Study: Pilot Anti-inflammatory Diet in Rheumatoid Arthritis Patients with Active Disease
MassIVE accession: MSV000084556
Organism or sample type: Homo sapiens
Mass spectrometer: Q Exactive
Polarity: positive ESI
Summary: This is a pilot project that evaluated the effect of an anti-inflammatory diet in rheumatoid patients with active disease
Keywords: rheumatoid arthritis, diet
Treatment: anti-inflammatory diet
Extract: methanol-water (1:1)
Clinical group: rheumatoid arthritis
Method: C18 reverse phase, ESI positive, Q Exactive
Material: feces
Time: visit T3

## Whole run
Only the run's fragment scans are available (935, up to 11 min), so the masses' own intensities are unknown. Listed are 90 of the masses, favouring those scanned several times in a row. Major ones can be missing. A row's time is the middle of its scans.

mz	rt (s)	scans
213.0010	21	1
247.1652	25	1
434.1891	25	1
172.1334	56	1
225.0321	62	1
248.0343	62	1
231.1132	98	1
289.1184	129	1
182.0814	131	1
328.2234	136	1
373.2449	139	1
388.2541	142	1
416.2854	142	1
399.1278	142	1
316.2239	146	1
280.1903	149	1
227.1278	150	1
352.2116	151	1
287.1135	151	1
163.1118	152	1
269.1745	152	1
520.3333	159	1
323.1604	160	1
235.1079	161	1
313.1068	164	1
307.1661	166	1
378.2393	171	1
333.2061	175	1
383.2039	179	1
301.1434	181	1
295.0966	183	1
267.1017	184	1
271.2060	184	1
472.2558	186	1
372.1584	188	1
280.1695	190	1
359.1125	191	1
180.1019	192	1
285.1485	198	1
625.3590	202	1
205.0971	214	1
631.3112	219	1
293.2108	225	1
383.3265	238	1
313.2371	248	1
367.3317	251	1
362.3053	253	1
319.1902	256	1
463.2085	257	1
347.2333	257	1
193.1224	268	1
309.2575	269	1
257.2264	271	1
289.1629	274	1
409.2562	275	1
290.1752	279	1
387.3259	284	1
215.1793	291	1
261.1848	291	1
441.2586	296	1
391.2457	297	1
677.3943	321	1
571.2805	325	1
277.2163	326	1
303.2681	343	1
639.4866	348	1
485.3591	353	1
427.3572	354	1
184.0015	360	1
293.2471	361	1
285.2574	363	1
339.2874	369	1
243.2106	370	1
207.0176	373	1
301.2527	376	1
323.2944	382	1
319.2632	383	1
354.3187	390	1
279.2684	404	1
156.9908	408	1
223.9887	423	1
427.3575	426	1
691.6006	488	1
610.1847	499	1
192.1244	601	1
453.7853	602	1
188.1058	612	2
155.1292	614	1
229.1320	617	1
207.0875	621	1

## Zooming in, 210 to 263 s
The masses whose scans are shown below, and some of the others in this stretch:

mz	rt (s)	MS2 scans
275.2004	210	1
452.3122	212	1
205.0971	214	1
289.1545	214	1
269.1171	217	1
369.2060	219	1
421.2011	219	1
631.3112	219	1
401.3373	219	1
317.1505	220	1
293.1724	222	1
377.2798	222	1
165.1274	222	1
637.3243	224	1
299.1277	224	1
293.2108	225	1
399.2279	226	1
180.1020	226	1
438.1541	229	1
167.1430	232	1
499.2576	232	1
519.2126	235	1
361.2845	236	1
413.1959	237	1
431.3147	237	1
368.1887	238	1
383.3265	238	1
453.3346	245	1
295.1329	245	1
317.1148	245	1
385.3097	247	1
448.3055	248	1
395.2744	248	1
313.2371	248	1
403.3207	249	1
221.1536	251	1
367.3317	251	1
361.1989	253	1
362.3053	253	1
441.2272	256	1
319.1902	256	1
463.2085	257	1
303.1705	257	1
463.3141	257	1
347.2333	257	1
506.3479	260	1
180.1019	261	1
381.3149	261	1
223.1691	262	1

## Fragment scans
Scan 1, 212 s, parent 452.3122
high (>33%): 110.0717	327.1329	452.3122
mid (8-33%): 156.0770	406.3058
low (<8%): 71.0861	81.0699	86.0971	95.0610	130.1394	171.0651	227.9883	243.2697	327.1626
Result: Ion C24H42N3O5+, likely [M+H]+ of C24H41N3O5; structure open. Likely class: Carboxylic acids and derivatives.
Candidates for C24H41N3O5 [M+H]+, with the chance of each:
O=C(O)CCCCCCCCCCCCCCCCC(=O)NC(Cc1cnc[nH]1)C(=O)O (in silico) (13%)
O=C(CCCCCCCC1OC1CCCCCCCCO)NC(Cc1cnc[nH]1)C(=O)O (in silico) (6%)
other (81%)
Peak formulas, by exact mass:
452.3122 C24H42N3O5+ (precursor)
243.2697 C16H35O+
171.0651 C8H11O4+
156.0770 C6H10N3O2+
110.0717 C5H8N3+
95.0610 C5H7N2+
86.0971 C5H12N+
81.0699 C6H9+
71.0861 C5H11+

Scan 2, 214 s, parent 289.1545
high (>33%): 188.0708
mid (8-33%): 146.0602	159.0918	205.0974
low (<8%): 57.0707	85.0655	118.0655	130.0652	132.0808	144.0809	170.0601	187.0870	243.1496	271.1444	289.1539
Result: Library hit: Trp-C5:0; C16H20N2O3; [M+H]+; CCCCC(=O)NC(Cc1c[nH]c2ccccc12)C(=O)O.
Peak formulas, by exact mass:
289.1539 C16H21N2O3+ (precursor)
271.1444 C16H19N2O2+ (loss of H2O)
243.1496 C15H19N2O+ (loss of CH2O2)
205.0974 C11H13N2O2+ from *NC(Cc1c[nH]c2ccccc12)C(=O)O
188.0708 C11H10NO2+ from *C(Cc1c[nH]c2ccccc12)C(=O)O
187.0870 C11H11N2O+ (loss of C5H10O2)
170.0601 C11H8NO+ (loss of C5H13NO2)
159.0918 C10H11N2+ tryptophan immonium
146.0602 C9H8NO+ (loss of C7H13NO2)
144.0809 C10H10N+ (loss of C6H11NO3)
132.0808 C9H10N+ from *Cc1c[nH]c2ccccc12
130.0652 C9H8N+ indolylmethyl (quinolinium)
118.0655 C8H8N+ from *c1c[nH]c2ccccc12
85.0655 C5H9O+ from *C(=O)CCCC
57.0707 C4H9+ from *CCCC

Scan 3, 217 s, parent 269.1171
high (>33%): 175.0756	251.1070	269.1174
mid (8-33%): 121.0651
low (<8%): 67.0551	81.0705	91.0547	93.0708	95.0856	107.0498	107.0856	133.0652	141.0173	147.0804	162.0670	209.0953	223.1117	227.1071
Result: Composition C17H17O3+; not identified further.
Peak formulas, by exact mass:
269.1174 C17H17O3+ (precursor)
251.1070 C17H15O2+ (loss of H2O)
175.0756 C11H11O2+ (loss of C6H6O)
133.0652 C9H9O+ (loss of C8H8O2)
121.0651 C8H9O+ (loss of C9H8O2)
107.0498 C7H7O+ (loss of C10H10O2)

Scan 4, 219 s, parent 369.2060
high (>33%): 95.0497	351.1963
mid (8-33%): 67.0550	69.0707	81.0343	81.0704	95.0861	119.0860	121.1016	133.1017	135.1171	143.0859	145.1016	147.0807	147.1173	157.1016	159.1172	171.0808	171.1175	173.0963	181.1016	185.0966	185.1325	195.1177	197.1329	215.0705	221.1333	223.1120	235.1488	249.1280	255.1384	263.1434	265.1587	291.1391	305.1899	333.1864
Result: Composition C23H29O4+; not identified further.
Peak formulas, by exact mass:
351.1963 C23H27O3+ (loss of H2O)
333.1864 C23H25O2+ (loss of 2 H2O)
305.1899 C22H25O+ (loss of CH2O2 + H2O)
291.1391 C20H19O2+
265.1587 C19H21O+ (loss of C4H8O3)
263.1434 C19H19O+ (loss of C4H10O3)
255.1384 C17H19O2+ (loss of C6H10O2)
249.1280 C18H17O+ (loss of C5H12O3)
235.1488 C18H19+ (loss of C5H10O4)
223.1120 C16H15O+ (loss of C7H14O3)
221.1333 C17H17+ (loss of C6H12O4)
215.0705 C13H11O3+ (loss of C10H18O)
197.1329 C15H17+ (loss of C8H12O4)
195.1177 C15H15+ (loss of C8H14O4)
185.1325 C14H17+ (loss of C9H12O4)
185.0966 C13H13O+ (loss of C10H16O3)
181.1016 C14H13+ (loss of C9H16O4)
173.0963 C12H13O+ (loss of C11H16O3)
171.1175 C13H15+ (loss of C10H14O4)
171.0808 C12H11O+ (loss of C11H18O3)
159.1172 C12H15+
157.1016 C12H13+
147.1173 C11H15+
147.0807 C10H11O+
145.1016 C11H13+
143.0859 C11H11+
135.1171 C10H15+
133.1017 C10H13+
121.1016 C9H13+
119.0860 C9H11+
95.0861 C7H11+
95.0497 C6H7O+
81.0704 C6H9+
81.0343 C5H5O+
69.0707 C5H9+
67.0550 C5H7+

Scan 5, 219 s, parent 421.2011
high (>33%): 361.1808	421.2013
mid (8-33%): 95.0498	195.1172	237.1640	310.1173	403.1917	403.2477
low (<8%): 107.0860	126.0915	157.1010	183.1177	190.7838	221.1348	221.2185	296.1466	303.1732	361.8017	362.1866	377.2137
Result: Best ion formula, uncertain: C26H29O5+.
Peak formulas, by exact mass:
421.2013 C26H29O5+ (precursor)
403.1917 C26H27O4+ (loss of H2O)
361.1808 C24H25O3+ (loss of C2H4O2)
237.1640 C18H21+ (loss of C8H8O5)
195.1172 C15H15+
183.1177 C14H15+
157.1010 C12H13+
107.0860 C8H11+
95.0498 C6H7O+

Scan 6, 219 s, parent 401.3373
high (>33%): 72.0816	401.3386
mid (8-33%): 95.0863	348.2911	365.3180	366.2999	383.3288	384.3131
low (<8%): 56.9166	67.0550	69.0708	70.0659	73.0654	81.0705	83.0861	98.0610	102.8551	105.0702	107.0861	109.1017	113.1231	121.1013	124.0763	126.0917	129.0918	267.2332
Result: Ion C22H45N2O4+, likely [M+H]+ of C22H44N2O4; structure open.
Peak formulas, by exact mass:
401.3386 C22H45N2O4+ (precursor)
384.3131 C22H42NO4+ (loss of NH3)
383.3288 C22H43N2O3+ (loss of H2O)
365.3180 C22H41N2O2+ (loss of 2 H2O)
348.2911 C22H38NO2+ (loss of 2 H2O + NH3)
267.2332 C17H31O2+ (loss of C5H14N2O2)
129.0918 C7H13O2+
126.0917 C7H12NO+
124.0763 C7H10NO+
121.1013 C9H13+
109.1017 C8H13+
107.0861 C8H11+
105.0702 C8H9+
98.0610 C5H8NO+
95.0863 C7H11+
83.0861 C6H11+
81.0705 C6H9+
73.0654 C4H9O+
72.0816 C4H10N+
70.0659 C4H8N+
69.0708 C5H9+
67.0550 C5H7+

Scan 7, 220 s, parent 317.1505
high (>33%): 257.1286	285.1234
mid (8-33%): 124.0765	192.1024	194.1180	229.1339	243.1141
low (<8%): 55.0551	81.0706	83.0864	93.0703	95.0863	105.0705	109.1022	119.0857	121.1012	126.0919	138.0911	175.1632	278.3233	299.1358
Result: Ion C17H21N2O4+, likely [M+H]+ of C17H20N2O4; structure open.
Peak formulas, by exact mass:
285.1234 C16H17N2O3+ (loss of CH4O)
257.1286 C15H17N2O2+ (loss of C2H4O2)
243.1141 C14H15N2O2+ (loss of C3H6O2)
229.1339 C14H17N2O+ (loss of C3H4O3)
194.1180 C11H16NO2+ (loss of C6H5NO2)
192.1024 C11H14NO2+ (loss of C6H7NO2)
138.0911 C8H12NO+ (loss of C9H9NO3)
126.0919 C7H12NO+ (loss of C10H9NO3)
124.0765 C7H10NO+ (loss of C10H11NO3)
121.1012 C9H13+ (loss of C8H8N2O4)
119.0857 C9H11+ (loss of C8H10N2O4)
109.1022 C8H13+
105.0705 C8H9+
95.0863 C7H11+
93.0703 C7H9+
83.0864 C6H11+
81.0706 C6H9+

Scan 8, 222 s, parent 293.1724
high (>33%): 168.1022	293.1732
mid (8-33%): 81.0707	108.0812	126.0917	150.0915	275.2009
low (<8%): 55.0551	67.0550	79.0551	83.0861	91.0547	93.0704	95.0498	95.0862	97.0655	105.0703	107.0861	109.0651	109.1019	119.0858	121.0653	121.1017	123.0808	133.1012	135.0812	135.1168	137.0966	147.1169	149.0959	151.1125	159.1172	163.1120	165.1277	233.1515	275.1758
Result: Best ion formula, uncertain: C15H26NaO4+. Much of the strong signal is not assigned to this ion.

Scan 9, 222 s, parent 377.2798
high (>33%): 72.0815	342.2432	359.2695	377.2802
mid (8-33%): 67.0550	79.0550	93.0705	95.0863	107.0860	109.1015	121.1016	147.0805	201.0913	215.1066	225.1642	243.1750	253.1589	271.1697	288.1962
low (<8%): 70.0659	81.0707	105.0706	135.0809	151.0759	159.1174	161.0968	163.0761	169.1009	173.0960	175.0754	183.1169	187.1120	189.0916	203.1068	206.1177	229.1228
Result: Ion C22H37N2O3+, likely [M+H]+ of C22H36N2O3; structure open.
Peak formulas, by exact mass:
377.2802 C22H37N2O3+ (precursor)
359.2695 C22H35N2O2+ (loss of H2O)
342.2432 C22H32NO2+ (loss of H2O + NH3)
288.1962 C18H26NO2+ (loss of C4H11NO)
243.1750 C17H23O+ (loss of C5H14N2O2)
206.1177 C12H16NO2+ (loss of C10H21NO)
203.1068 C13H15O2+ (loss of C9H22N2O)
201.0913 C13H13O2+
189.0916 C12H13O2+ (loss of C10H24N2O)
187.1120 C13H15O+ (loss of C9H22N2O2)
183.1169 C14H15+
175.0754 C11H11O2+
173.0960 C12H13O+
169.1009 C13H13+
163.0761 C10H11O2+
151.0759 C9H11O2+
147.0805 C10H11O+
135.0809 C9H11O+
121.1016 C9H13+
109.1015 C8H13+
107.0860 C8H11+
105.0706 C8H9+
95.0863 C7H11+
93.0705 C7H9+
81.0707 C6H9+
79.0550 C6H7+
72.0815 C4H10N+
70.0659 C4H8N+
67.0550 C5H7+

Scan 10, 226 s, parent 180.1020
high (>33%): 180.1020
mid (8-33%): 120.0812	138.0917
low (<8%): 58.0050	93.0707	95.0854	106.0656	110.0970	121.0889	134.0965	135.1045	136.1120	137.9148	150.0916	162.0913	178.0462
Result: Composition C10H14NO2+; not identified further.
Peak formulas, by exact mass:
180.1020 C10H14NO2+ (precursor)
162.0913 C10H12NO+ (loss of H2O)
150.0916 C9H12NO+ (loss of CH2O)
138.0917 C8H12NO+ (loss of C2H2O)
136.1120 C9H14N+ (loss of CO2)
134.0965 C9H12N+ (loss of CH2O2)
121.0889 C8H11N+•
120.0812 C8H10N+ (loss of C2H4O2)
110.0970 C7H12N+ (loss of C3H2O2)
106.0656 C7H8N+ (loss of C3H6O2)
95.0854 C7H11+ (loss of C3H3NO2)
93.0707 C7H9+ (loss of C3H5NO2)

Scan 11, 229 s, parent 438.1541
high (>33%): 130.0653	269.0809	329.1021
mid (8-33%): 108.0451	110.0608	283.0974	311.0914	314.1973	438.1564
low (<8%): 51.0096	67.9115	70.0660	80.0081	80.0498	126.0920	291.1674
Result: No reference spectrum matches. Tentative formulas, best first: C24H24NO7+ 0.60; C16H28N3O9S+ 0.32. The first would be C24H23NO7 as [M+H]+. Under C24H24NO7+: peaks explained: 329.1021 C18H17O6+, 311.0914 C18H15O5+, 283.0974 C17H15O4+, 269.0809 C16H13O4+, 130.0653 C9H8N+, 126.0920 C7H12NO+, 110.0608 C6H8NO+, 108.0451 C6H6NO+, 80.0498 C5H6N+, 70.0660 C4H8N+.

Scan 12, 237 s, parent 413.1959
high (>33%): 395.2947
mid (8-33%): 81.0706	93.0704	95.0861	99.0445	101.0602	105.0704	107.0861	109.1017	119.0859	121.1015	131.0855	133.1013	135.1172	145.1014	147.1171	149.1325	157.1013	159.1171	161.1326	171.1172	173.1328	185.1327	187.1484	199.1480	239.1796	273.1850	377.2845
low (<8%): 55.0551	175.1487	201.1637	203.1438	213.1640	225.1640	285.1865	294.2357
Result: Best ion formula, uncertain: C24H29O6+. This ion alone may not settle the call.
Peak formulas, by exact mass:
285.1865 C19H25O2+ (loss of C5H4O4)
273.1850 C18H25O2+ (loss of C6H4O4)
239.1796 C18H23+ (loss of C6H6O6)
225.1640 C17H21+ (loss of C7H8O6)
213.1640 C16H21+
203.1438 C14H19O+
201.1637 C15H21+
199.1480 C15H19+
187.1484 C14H19+
185.1327 C14H17+
175.1487 C13H19+
173.1328 C13H17+
171.1172 C13H15+
161.1326 C12H17+
159.1171 C12H15+
157.1013 C12H13+
149.1325 C11H17+
147.1171 C11H15+
145.1014 C11H13+
135.1172 C10H15+
133.1013 C10H13+
131.0855 C10H11+
121.1015 C9H13+
119.0859 C9H11+
109.1017 C8H13+
107.0861 C8H11+
105.0704 C8H9+
101.0602 C5H9O2+
99.0445 C5H7O2+
95.0861 C7H11+
93.0704 C7H9+
81.0706 C6H9+
55.0551 C4H7+

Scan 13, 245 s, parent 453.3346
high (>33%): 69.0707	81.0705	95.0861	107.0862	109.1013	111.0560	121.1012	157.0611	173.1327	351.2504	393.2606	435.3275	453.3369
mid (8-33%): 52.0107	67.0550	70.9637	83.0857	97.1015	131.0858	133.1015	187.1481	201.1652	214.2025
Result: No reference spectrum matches. No formula scored well. By mass alone: 173.1327 C13H17+, 157.0611 C6H9N2O3+, 133.1015 C10H13+, 131.0858 C10H11+, 121.1012 C9H13+, 111.0560 C5H7N2O+, 109.1013 C8H13+, 107.0862 C8H11+, 97.1015 C7H13+, 95.0861 C7H11+, 83.0857 C6H11+, 81.0705 C6H9+, 69.0707 C5H9+, 67.0550 C5H7+.

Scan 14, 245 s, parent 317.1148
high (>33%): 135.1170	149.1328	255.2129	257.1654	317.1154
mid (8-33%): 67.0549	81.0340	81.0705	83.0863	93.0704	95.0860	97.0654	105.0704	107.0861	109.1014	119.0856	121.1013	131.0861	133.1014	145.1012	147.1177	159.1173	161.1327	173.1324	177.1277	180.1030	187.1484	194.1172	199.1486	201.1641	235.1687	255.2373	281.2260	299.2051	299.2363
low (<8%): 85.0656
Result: Composition C19H18NaO3+; not identified further. This ion alone may not settle the call.

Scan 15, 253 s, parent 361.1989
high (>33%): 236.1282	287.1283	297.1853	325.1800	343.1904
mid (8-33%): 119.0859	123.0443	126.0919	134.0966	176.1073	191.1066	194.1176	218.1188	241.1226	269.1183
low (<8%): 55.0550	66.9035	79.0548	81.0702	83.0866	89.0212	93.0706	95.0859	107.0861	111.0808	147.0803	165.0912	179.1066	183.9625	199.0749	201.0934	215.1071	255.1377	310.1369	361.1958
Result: Ion C21H29O5+, likely [M+H]+ of C21H28O5; structure open.
Peak formulas, by exact mass:
343.1904 C21H27O4+ (loss of H2O)
325.1800 C21H25O3+ (loss of 2 H2O)
297.1853 C20H25O2+ (loss of CH2O2 + H2O)
287.1283 C17H19O4+ (loss of C4H10O)
255.1377 C17H19O2+ (loss of C4H10O3)
241.1226 C16H17O2+ (loss of C5H12O3)
215.1071 C14H15O2+ (loss of C7H14O3)
191.1066 C12H15O2+ (loss of C9H14O3)
179.1066 C11H15O2+ (loss of C10H14O3)
165.0912 C10H13O2+ (loss of C11H16O3)
147.0803 C10H11O+
123.0443 C7H7O2+
119.0859 C9H11+
107.0861 C8H11+
95.0859 C7H11+
93.0706 C7H9+
83.0866 C6H11+
79.0548 C6H7+

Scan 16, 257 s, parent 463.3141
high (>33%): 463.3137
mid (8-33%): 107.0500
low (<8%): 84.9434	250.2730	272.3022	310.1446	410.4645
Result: Best ion formula, uncertain: C24H44N2NaO5+. This ion alone may not settle the call.

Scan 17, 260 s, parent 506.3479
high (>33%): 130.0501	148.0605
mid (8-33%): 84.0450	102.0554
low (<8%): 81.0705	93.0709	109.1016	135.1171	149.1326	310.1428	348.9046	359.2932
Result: [M+H]+ of C29H47NO6; a weak lead is glutamylolithocholic acid, CC(CCC(=O)NC(CCC(=O)O)C(=O)O)C1CCC2C3CCC4CC(O)CCC4(C)C3CCC12C or something close to it. Likely class: Steroids and steroid derivatives.
Candidates for C29H47NO6 [M+H]+, with the chance of each:
glutamylolithocholic acid, CC(CCC(=O)NC(CCC(=O)O)C(=O)O)C1CCC2C3CCC4CC(O)CCC4(C)C3CCC12C (41%)
other (59%)
Peak formulas, by exact mass:
148.0605 C5H10NO4+
130.0501 C5H8NO3+
102.0554 C4H8NO2+
84.0450 C4H6NO+

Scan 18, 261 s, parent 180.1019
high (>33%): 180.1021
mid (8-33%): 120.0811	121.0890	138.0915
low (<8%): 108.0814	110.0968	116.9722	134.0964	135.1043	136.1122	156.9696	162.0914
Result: Composition C10H14NO2+; not identified further.
Peak formulas, by exact mass:
180.1021 C10H14NO2+ (precursor)
162.0914 C10H12NO+ (loss of H2O)
138.0915 C8H12NO+ (loss of C2H2O)
136.1122 C9H14N+ (loss of CO2)
134.0964 C9H12N+ (loss of CH2O2)
121.0890 C8H11N+•
120.0811 C8H10N+ (loss of C2H4O2)
110.0968 C7H12N+ (loss of C3H2O2)
108.0814 C7H10N+ (loss of C3H4O2)

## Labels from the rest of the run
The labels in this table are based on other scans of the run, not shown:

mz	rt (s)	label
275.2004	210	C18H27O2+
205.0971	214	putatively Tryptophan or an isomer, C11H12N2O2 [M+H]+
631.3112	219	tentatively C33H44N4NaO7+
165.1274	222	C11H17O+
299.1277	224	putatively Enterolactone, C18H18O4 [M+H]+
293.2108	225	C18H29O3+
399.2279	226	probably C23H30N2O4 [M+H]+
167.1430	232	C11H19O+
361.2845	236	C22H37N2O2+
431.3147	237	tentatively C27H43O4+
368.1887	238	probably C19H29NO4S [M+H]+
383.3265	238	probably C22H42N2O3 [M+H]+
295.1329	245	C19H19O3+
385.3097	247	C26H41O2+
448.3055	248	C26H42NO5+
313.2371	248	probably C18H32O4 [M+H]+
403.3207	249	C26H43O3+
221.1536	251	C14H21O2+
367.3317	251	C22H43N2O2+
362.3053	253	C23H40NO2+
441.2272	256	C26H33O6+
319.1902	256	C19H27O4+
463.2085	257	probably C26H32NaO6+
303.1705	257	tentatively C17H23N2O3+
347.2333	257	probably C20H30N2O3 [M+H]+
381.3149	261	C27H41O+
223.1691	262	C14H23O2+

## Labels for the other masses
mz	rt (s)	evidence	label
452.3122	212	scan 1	probably C24H41N3O5 [M+H]+
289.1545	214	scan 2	putatively Trp-C5:0, C16H20N2O3 [M+H]+
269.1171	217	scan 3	C17H17O3+
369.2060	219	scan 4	C23H29O4+
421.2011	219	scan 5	tentatively C26H29O5+
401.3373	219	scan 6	probably C22H44N2O4 [M+H]+
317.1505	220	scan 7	probably C17H20N2O4 [M+H]+
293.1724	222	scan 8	tentatively C15H26NaO4+ (the spectrum may be mixed)
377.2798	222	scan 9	probably C22H36N2O3 [M+H]+
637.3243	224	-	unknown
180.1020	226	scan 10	C10H14NO2+
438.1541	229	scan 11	unknown
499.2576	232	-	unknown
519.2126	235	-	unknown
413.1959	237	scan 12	tentatively C24H29O6+
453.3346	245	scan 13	unknown
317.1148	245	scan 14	probably C19H18NaO3+
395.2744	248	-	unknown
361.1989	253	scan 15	probably C21H28O5 [M+H]+
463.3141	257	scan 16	tentatively C24H44N2NaO5+
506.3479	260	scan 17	tentatively glutamylolithocholic acid or an isomer, C29H47NO6 [M+H]+
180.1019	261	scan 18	C10H14NO2+